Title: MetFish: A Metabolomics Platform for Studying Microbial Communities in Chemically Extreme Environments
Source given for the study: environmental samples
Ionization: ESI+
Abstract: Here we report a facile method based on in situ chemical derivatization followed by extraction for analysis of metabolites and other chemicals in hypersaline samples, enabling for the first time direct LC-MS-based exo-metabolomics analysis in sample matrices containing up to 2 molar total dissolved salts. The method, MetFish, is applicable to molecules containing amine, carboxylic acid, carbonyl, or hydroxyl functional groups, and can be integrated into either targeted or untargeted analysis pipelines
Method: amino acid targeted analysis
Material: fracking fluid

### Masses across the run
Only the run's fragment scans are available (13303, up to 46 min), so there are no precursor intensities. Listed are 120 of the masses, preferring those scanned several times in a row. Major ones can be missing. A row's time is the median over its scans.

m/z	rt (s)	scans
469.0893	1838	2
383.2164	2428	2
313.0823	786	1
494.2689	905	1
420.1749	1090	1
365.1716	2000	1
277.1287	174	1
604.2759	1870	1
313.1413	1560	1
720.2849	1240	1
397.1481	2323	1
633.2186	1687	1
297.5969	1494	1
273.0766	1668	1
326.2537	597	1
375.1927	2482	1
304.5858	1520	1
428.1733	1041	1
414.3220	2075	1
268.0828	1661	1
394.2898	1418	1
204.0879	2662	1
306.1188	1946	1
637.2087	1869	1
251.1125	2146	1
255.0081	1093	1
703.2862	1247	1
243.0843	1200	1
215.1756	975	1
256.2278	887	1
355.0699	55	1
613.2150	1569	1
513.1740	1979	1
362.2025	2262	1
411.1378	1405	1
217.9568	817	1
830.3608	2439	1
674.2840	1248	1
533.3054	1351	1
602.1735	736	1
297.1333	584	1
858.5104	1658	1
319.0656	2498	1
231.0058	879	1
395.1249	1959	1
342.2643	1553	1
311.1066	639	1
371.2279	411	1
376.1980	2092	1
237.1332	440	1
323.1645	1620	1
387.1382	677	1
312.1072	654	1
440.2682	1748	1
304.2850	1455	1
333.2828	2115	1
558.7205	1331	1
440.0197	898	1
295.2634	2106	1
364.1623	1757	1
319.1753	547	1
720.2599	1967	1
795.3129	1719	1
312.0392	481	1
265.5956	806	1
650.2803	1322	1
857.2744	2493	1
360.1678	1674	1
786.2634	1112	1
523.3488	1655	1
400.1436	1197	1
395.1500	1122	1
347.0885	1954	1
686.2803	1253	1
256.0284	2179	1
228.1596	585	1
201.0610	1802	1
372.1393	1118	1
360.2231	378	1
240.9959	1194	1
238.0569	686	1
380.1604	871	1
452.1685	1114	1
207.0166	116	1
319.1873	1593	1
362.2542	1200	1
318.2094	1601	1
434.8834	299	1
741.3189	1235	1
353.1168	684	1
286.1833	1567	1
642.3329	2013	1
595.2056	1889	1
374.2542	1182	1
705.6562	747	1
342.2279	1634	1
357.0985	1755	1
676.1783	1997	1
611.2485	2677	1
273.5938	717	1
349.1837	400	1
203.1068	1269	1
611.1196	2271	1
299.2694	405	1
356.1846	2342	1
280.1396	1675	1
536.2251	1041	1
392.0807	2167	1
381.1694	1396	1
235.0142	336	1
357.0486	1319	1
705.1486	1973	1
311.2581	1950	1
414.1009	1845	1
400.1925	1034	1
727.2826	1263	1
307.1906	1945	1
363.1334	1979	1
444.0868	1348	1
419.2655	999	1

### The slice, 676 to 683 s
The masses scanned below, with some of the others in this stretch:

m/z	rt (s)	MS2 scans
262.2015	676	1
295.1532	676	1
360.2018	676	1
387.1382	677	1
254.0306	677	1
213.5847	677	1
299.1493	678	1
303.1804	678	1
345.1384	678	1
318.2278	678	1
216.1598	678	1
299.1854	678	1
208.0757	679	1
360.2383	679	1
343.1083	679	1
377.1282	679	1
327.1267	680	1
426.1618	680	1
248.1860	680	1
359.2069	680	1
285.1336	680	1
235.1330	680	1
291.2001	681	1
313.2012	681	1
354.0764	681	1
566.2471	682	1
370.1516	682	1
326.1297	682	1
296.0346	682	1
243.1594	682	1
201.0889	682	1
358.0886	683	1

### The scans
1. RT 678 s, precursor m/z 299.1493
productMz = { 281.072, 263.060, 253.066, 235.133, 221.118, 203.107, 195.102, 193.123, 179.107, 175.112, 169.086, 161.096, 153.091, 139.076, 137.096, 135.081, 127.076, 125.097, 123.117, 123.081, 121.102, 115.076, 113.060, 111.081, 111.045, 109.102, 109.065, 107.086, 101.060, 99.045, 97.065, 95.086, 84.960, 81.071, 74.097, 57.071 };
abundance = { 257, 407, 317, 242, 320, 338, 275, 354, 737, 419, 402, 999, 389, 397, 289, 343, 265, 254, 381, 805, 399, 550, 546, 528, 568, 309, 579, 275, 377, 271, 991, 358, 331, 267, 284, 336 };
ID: Ion formula probably C15H23O6+.
Annotated peaks: 57.071 C4H9+; 81.071 C6H9+; 95.086 C7H11+; 97.065 C6H9O+; 99.045 C5H7O2+; 101.060 C5H9O2+; 107.086 C8H11+; 109.065 C7H9O+; 109.102 C8H13+; 111.045 C6H7O2+; 111.081 C7H11O+; 113.060 C6H9O2+; 115.076 C6H11O2+; 121.102 C9H13+; 123.081 C8H11O+; 123.117 C9H15+; 125.097 C8H13O+; 127.076 C7H11O2+; 135.081 C9H11O+; 137.096 C9H13O+; 139.076 C8H11O2+; 153.091 C9H13O2+; 161.096 C11H13O+; 169.086 C9H13O3+; 175.112 C12H15O+; 179.107 C11H15O2+; 193.123 C12H17O2+; 195.102 C11H15O3+; 203.107 C13H15O2+; 221.118 C13H17O3+ (loss of C2H6O3); 235.133 C14H19O3+ (loss of CH2O2 + H2O)

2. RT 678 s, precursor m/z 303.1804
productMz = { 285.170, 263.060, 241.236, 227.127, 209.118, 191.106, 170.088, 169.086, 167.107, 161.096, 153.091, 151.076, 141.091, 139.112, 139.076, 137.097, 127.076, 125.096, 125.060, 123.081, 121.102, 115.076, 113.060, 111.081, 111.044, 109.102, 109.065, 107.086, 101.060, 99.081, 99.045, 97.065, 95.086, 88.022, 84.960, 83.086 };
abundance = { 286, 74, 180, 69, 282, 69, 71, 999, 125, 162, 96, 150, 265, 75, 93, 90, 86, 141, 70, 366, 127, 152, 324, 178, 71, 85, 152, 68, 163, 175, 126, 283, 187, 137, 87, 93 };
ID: Ion formula probably C15H27O6+.
Annotated peaks: 83.086 C6H11+; 95.086 C7H11+; 97.065 C6H9O+; 99.045 C5H7O2+; 99.081 C6H11O+; 101.060 C5H9O2+; 107.086 C8H11+; 109.065 C7H9O+; 109.102 C8H13+; 111.044 C6H7O2+; 111.081 C7H11O+; 113.060 C6H9O2+; 115.076 C6H11O2+; 121.102 C9H13+; 123.081 C8H11O+; 125.060 C7H9O2+; 125.096 C8H13O+; 127.076 C7H11O2+; 137.097 C9H13O+; 139.076 C8H11O2+; 139.112 C9H15O+; 141.091 C8H13O2+; 151.076 C9H11O2+; 153.091 C9H13O2+; 161.096 C11H13O+; 167.107 C10H15O2+; 169.086 C9H13O3+; 209.118 C12H17O3+; 285.170 C15H25O5+ (loss of H2O)

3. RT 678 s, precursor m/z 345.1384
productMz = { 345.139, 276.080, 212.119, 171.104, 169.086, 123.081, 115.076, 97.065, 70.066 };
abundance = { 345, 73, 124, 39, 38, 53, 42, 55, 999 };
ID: Small ions: 123.081 C8H11O+, 97.065 C6H9O+, 70.066 C4H8N+. Possible markers: 70.066 (proline immonium). Formula candidates: C17H21N4O2S+ 0.43.

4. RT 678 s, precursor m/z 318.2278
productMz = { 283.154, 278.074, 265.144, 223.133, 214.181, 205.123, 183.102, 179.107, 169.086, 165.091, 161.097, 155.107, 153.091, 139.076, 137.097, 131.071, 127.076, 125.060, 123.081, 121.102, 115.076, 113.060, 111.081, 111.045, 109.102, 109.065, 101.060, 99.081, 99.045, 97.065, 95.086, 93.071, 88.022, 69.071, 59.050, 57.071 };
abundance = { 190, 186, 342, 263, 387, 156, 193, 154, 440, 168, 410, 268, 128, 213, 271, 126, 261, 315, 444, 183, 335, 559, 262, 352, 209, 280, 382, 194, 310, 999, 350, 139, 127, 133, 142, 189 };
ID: Ion formula probably C16H32NO5+.
Annotated peaks: 57.071 C4H9+; 59.050 C3H7O+; 69.071 C5H9+; 93.071 C7H9+; 95.086 C7H11+; 97.065 C6H9O+; 99.045 C5H7O2+; 99.081 C6H11O+; 101.060 C5H9O2+; 109.065 C7H9O+; 109.102 C8H13+; 111.045 C6H7O2+; 111.081 C7H11O+; 113.060 C6H9O2+; 115.076 C6H11O2+; 121.102 C9H13+; 123.081 C8H11O+; 125.060 C7H9O2+; 127.076 C7H11O2+; 131.071 C6H11O3+; 137.097 C9H13O+; 139.076 C8H11O2+; 153.091 C9H13O2+; 155.107 C9H15O2+; 161.097 C11H13O+; 169.086 C9H13O3+; 205.123 C13H17O2+; 214.181 C12H24NO2+

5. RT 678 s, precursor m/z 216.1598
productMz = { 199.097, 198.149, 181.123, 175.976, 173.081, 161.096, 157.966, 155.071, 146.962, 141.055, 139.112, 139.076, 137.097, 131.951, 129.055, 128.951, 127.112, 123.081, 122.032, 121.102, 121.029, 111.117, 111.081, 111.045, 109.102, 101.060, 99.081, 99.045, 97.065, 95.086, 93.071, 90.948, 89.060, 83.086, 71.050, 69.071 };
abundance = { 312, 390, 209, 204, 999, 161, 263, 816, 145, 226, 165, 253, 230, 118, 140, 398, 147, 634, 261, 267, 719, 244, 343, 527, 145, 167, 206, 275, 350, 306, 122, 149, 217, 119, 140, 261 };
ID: The ion is C11H22NO3+.
Annotated peaks: 69.071 C5H9+; 71.050 C4H7O+; 83.086 C6H11+; 93.071 C7H9+; 95.086 C7H11+; 97.065 C6H9O+; 99.045 C5H7O2+; 99.081 C6H11O+; 101.060 C5H9O2+; 109.102 C8H13+; 111.045 C6H7O2+; 111.081 C7H11O+; 111.117 C8H15+; 121.102 C9H13+; 123.081 C8H11O+; 127.112 C8H15O+ (loss of C3H7NO2); 129.055 C6H9O3+ (loss of C5H13N); 137.097 C9H13O+; 139.076 C8H11O2+; 139.112 C9H15O+ (loss of C2H7NO2); 181.123 C11H17O2+ (loss of H2O + NH3); 198.149 C11H20NO2+ (loss of H2O)

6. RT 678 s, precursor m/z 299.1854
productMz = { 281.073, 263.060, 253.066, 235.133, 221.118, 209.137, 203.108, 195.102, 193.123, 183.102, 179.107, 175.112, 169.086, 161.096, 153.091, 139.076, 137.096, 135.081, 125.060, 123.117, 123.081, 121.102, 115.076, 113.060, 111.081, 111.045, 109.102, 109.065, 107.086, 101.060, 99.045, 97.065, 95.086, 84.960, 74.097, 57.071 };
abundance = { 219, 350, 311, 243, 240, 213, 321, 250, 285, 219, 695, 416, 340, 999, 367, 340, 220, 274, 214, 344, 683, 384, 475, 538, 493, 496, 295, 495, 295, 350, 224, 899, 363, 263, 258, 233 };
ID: Ion formula probably C16H27O5+.
Annotated peaks: 57.071 C4H9+; 95.086 C7H11+; 97.065 C6H9O+; 99.045 C5H7O2+; 101.060 C5H9O2+; 107.086 C8H11+; 109.065 C7H9O+; 109.102 C8H13+; 111.045 C6H7O2+; 111.081 C7H11O+; 113.060 C6H9O2+; 115.076 C6H11O2+; 121.102 C9H13+; 123.081 C8H11O+; 123.117 C9H15+; 125.060 C7H9O2+; 135.081 C9H11O+; 137.096 C9H13O+; 139.076 C8H11O2+; 153.091 C9H13O2+; 161.096 C11H13O+; 169.086 C9H13O3+; 179.107 C11H15O2+; 183.102 C10H15O3+; 193.123 C12H17O2+; 195.102 C11H15O3+; 203.108 C13H15O2+; 221.118 C13H17O3+; 235.133 C14H19O3+

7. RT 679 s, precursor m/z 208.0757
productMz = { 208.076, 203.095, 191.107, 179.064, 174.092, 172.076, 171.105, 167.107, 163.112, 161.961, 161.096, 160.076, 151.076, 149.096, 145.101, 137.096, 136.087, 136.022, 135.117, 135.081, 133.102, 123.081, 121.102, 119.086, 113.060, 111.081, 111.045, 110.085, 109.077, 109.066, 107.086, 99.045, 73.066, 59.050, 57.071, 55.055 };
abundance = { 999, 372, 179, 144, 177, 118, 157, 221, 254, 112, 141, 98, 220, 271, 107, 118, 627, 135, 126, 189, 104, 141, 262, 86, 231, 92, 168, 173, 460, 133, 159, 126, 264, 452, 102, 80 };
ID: Small ions: 145.101 C11H13+, 133.102 C10H13+, 113.060 C6H9O2+, 111.081 C7H11O+, 99.045 C5H7O2+, 73.066 C4H9O+, 59.050 C3H7O+, 57.071 C4H9+, 55.055 C4H7+.

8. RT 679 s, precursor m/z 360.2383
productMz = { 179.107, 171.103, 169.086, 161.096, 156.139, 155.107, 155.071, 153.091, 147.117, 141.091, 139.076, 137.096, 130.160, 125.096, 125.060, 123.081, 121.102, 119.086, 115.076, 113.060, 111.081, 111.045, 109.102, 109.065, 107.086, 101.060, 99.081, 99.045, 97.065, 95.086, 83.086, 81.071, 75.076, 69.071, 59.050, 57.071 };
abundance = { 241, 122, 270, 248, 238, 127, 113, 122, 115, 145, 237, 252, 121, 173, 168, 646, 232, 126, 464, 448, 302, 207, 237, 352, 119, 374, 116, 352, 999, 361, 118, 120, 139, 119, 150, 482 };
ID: The ion is C18H34NO6+.
Annotated peaks: 57.071 C4H9+; 59.050 C3H7O+; 69.071 C5H9+; 81.071 C6H9+; 83.086 C6H11+; 95.086 C7H11+; 97.065 C6H9O+; 99.045 C5H7O2+; 99.081 C6H11O+; 101.060 C5H9O2+; 107.086 C8H11+; 109.065 C7H9O+; 109.102 C8H13+; 111.045 C6H7O2+; 111.081 C7H11O+; 113.060 C6H9O2+; 115.076 C6H11O2+; 119.086 C9H11+; 121.102 C9H13+; 123.081 C8H11O+; 125.060 C7H9O2+; 125.096 C8H13O+; 137.096 C9H13O+; 139.076 C8H11O2+; 141.091 C8H13O2+; 147.117 C11H15+; 153.091 C9H13O2+; 155.071 C8H11O3+; 155.107 C9H15O2+; 156.139 C9H18NO+; 161.096 C11H13O+; 169.086 C9H13O3+; 179.107 C11H15O2+

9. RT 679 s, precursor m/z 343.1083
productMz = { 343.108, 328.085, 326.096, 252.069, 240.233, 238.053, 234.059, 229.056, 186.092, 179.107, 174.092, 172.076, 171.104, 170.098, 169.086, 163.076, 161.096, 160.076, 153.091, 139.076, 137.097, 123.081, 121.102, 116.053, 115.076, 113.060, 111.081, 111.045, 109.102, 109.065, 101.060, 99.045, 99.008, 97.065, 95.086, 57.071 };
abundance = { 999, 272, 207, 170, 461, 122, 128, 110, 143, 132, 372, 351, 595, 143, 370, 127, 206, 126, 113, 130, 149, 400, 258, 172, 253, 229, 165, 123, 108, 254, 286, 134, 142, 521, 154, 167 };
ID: Small ions: 137.097 C9H13O+, 123.081 C8H11O+, 121.102 C9H13+, 115.076 C6H11O2+, 113.060 C6H9O2+, 111.081 C7H11O+, 111.045 C6H7O2+, 109.102 C8H13+, 109.065 C7H9O+, 101.060 C5H9O2+, 99.045 C5H7O2+, 99.008 C4H3O3+, 97.065 C6H9O+, 95.086 C7H11+, 57.071 C4H9+.

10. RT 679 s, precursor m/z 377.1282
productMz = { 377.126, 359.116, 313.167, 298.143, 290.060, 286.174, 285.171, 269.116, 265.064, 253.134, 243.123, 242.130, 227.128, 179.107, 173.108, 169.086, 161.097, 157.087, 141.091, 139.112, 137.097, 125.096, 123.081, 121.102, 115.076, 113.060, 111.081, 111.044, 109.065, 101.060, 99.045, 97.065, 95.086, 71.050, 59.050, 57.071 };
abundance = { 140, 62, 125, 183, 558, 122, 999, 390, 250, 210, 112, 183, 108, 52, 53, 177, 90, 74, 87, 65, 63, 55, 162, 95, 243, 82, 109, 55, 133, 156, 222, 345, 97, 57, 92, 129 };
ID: Formula candidates: C17H21N4O4S+ 0.61. The first would be C17H20N4O4S as [M+H]+. Assuming C17H21N4O4S+: fragments: 313.167 C17H21N4O2+, 290.060 C13H12N3O3S+, 285.171 C16H21N4O+, 265.064 C12H13N2O3S+, 253.134 C16H17N2O+, 242.130 C14H16N3O+, 179.107 C11H15O2+, 173.108 C11H13N2+, 169.086 C9H13O3+, 161.097 C11H13O+, 157.087 C8H13O3+, 141.091 C8H13O2+, 139.112 C9H15O+, 137.097 C9H13O+, 125.096 C8H13O+, 123.081 C8H11O+, 121.102 C9H13+, 115.076 C6H11O2+, 113.060 C6H9O2+, 111.081 C7H11O+, 111.044 C6H7O2+, 109.065 C7H9O+, 101.060 C5H9O2+, 99.045 C5H7O2+, 97.065 C6H9O+, 95.086 C7H11+, 71.050 C4H7O+, 59.050 C3H7O+, 57.071 C4H9+.

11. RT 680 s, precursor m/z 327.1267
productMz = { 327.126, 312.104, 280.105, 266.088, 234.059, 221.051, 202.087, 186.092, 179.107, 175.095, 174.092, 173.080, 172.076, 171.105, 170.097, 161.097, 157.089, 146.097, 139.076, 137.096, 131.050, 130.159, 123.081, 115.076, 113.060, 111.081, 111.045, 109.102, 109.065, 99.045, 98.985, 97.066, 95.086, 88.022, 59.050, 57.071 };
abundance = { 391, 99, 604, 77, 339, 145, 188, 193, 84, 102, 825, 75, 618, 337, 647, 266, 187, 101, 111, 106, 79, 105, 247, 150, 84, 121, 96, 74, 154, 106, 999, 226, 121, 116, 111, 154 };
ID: Small ions: 146.097 C10H12N+, 123.081 C8H11O+, 115.076 C6H11O2+, 113.060 C6H9O2+, 111.081 C7H11O+, 111.045 C6H7O2+, 109.102 C8H13+, 109.065 C7H9O+, 99.045 C5H7O2+, 97.066 C6H9O+, 95.086 C7H11+, 59.050 C3H7O+, 57.071 C4H9+.

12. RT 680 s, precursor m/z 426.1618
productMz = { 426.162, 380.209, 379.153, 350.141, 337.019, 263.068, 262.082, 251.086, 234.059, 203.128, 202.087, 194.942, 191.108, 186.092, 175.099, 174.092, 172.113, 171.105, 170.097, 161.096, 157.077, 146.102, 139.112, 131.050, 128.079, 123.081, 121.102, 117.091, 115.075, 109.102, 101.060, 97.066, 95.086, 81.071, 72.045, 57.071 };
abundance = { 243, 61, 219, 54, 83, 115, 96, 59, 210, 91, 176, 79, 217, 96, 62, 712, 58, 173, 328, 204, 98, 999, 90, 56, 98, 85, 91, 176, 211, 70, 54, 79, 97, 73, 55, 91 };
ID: Small ions: 172.113 C12H14N+, 157.077 C10H9N2+, 123.081 C8H11O+, 121.102 C9H13+, 109.102 C8H13+, 101.060 C5H9O2+, 97.066 C6H9O+, 95.086 C7H11+, 81.071 C6H9+, 72.045 C3H6NO+, 57.071 C4H9+.

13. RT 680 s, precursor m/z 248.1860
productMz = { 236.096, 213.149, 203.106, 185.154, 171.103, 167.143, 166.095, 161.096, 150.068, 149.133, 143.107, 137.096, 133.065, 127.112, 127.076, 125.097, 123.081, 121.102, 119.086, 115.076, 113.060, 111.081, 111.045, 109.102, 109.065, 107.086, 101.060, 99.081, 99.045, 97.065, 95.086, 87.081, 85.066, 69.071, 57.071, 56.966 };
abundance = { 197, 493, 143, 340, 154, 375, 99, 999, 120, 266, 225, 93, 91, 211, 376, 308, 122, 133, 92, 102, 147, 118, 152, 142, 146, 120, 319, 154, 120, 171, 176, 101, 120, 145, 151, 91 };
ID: Ion C12H26NO4+, likely [M+NH4]+ of C12H22O4; structure open.
Annotated peaks: 57.071 C4H9+; 69.071 C5H9+; 85.066 C5H9O+; 87.081 C5H11O+; 95.086 C7H11+; 97.065 C6H9O+; 99.045 C5H7O2+; 99.081 C6H11O+; 101.060 C5H9O2+; 107.086 C8H11+; 109.065 C7H9O+; 109.102 C8H13+; 111.045 C6H7O2+; 111.081 C7H11O+; 113.060 C6H9O2+; 115.076 C6H11O2+; 119.086 C9H11+; 121.102 C9H13+; 123.081 C8H11O+; 125.097 C8H13O+; 127.076 C7H11O2+; 127.112 C8H15O+; 133.065 C9H9O+; 137.096 C9H13O+; 143.107 C8H15O2+; 149.133 C11H17+; 167.143 C11H19O+; 185.154 C11H21O2+ (loss of CH5NO2); 213.149 C12H21O3+ (loss of H2O + NH3)

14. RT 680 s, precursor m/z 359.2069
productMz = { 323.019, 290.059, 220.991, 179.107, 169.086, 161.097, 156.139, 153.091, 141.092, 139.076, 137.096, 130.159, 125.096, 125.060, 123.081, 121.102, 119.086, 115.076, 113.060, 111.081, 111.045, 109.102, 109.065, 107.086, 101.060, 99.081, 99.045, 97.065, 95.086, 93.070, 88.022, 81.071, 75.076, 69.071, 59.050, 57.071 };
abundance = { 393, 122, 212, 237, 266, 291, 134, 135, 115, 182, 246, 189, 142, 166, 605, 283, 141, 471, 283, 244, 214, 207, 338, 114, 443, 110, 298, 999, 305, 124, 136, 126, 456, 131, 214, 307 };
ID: The ion is C18H31O7+.
Annotated peaks: 57.071 C4H9+; 59.050 C3H7O+; 69.071 C5H9+; 81.071 C6H9+; 93.070 C7H9+; 95.086 C7H11+; 97.065 C6H9O+; 99.045 C5H7O2+; 99.081 C6H11O+; 101.060 C5H9O2+; 107.086 C8H11+; 109.065 C7H9O+; 109.102 C8H13+; 111.045 C6H7O2+; 111.081 C7H11O+; 113.060 C6H9O2+; 115.076 C6H11O2+; 119.086 C9H11+; 121.102 C9H13+; 123.081 C8H11O+; 125.060 C7H9O2+; 125.096 C8H13O+; 137.096 C9H13O+; 139.076 C8H11O2+; 141.092 C8H13O2+; 153.091 C9H13O2+; 161.097 C11H13O+; 169.086 C9H13O3+; 179.107 C11H15O2+

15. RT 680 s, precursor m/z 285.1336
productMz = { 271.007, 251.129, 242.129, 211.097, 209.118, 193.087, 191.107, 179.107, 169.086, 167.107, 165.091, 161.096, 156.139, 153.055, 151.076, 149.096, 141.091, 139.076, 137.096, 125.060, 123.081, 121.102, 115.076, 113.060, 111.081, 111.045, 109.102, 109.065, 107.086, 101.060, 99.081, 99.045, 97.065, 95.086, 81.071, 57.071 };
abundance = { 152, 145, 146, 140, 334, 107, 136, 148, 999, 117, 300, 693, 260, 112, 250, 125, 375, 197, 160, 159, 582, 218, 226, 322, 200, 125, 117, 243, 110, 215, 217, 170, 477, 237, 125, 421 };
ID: Ion formula probably C14H21O6+.
Annotated peaks: 57.071 C4H9+; 81.071 C6H9+; 95.086 C7H11+; 97.065 C6H9O+; 99.045 C5H7O2+; 99.081 C6H11O+; 101.060 C5H9O2+; 107.086 C8H11+; 109.065 C7H9O+; 109.102 C8H13+; 111.045 C6H7O2+; 111.081 C7H11O+; 113.060 C6H9O2+; 115.076 C6H11O2+; 121.102 C9H13+; 123.081 C8H11O+; 125.060 C7H9O2+; 137.096 C9H13O+; 139.076 C8H11O2+; 141.091 C8H13O2+; 149.096 C10H13O+; 151.076 C9H11O2+; 153.055 C8H9O3+; 161.096 C11H13O+; 165.091 C10H13O2+; 167.107 C10H15O2+; 169.086 C9H13O3+; 179.107 C11H15O2+; 191.107 C12H15O2+ (loss of C2H6O4); 193.087 C11H13O3+ (loss of C3H8O3); 209.118 C12H17O3+ (loss of C2H4O3); 211.097 C11H15O4+ (loss of C3H6O2)

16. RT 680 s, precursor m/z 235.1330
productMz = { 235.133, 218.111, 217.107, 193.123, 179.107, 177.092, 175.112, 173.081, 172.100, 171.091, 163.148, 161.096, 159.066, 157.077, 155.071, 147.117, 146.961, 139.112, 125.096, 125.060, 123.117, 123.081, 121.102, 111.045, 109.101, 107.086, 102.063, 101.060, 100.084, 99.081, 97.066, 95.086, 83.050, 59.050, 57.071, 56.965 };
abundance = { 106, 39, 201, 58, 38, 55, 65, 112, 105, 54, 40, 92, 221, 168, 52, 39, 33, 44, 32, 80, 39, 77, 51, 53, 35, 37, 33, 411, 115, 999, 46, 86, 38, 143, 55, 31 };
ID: Ion formula probably C14H19O3+.
Annotated peaks: 57.071 C4H9+; 59.050 C3H7O+; 95.086 C7H11+; 97.066 C6H9O+; 99.081 C6H11O+; 101.060 C5H9O2+; 111.045 C6H7O2+; 121.102 C9H13+; 123.081 C8H11O+; 125.060 C7H9O2+; 139.112 C9H15O+ (loss of C5H4O2); 155.071 C8H11O3+ (loss of C6H8); 161.096 C11H13O+ (loss of C3H6O2); 163.148 C12H19+ (loss of C2O3); 175.112 C12H15O+ (loss of C2H4O2); 177.092 C11H13O2+ (loss of C3H6O); 193.123 C12H17O2+ (loss of C2H2O); 235.133 precursor

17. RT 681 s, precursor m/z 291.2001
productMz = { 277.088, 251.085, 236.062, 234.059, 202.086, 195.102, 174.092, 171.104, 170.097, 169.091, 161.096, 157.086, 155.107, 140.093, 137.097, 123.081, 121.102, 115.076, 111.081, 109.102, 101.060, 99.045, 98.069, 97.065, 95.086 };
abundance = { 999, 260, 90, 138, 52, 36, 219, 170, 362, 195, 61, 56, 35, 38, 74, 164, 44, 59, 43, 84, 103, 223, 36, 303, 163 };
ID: Small ions: 115.076 C6H11O2+, 101.060 C5H9O2+.

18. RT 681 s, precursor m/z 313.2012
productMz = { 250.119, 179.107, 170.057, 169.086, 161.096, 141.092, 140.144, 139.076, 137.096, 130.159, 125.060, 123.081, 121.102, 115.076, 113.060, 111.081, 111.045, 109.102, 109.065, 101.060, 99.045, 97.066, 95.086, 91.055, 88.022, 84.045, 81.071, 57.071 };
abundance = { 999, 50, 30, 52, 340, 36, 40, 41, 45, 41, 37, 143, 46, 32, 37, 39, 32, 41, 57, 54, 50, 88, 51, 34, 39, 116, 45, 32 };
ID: Ion formula probably C17H29O5+. This spectrum alone may not be enough to confirm it.

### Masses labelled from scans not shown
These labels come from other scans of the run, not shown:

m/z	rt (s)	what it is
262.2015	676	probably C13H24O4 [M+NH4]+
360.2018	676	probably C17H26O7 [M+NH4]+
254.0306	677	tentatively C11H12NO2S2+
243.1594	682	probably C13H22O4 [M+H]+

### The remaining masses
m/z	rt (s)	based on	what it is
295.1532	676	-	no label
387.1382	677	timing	probably [M+2Na-H]+ of the molecule that gives 360.2018 (C17H26O7)
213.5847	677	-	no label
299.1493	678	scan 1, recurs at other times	tentatively C15H23O6+ (perhaps background, or a peak's tail)
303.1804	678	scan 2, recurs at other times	tentatively C15H27O6+ (perhaps background, or a peak's tail)
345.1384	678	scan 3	no label
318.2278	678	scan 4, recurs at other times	tentatively C16H32NO5+ (perhaps background, or a peak's tail)
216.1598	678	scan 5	C11H22NO3+
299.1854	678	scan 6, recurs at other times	tentatively C16H27O5+ (perhaps background, or a peak's tail)
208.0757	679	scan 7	no label
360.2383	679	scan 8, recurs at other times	C18H34NO6+ (perhaps background, or a peak's tail)
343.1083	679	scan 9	no label
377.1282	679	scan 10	no label
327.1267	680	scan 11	no label
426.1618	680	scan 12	no label
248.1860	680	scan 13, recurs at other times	probably C12H22O4 [M+NH4]+ (perhaps background, or a peak's tail)
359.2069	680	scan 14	C18H31O7+
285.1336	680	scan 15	tentatively C14H21O6+
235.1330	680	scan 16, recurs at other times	tentatively C14H19O3+ (perhaps background, or a peak's tail)
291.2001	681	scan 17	no label
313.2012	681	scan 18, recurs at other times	tentatively C17H29O5+ (perhaps background, or a peak's tail)
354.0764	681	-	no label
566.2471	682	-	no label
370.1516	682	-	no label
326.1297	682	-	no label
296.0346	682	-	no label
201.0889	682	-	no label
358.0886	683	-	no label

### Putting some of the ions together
- At 676 s, 2 masses probably come from one molecule, C17H26O7: 360.2018 [M+NH4]+ and 387.1382 [M+2Na-H]+.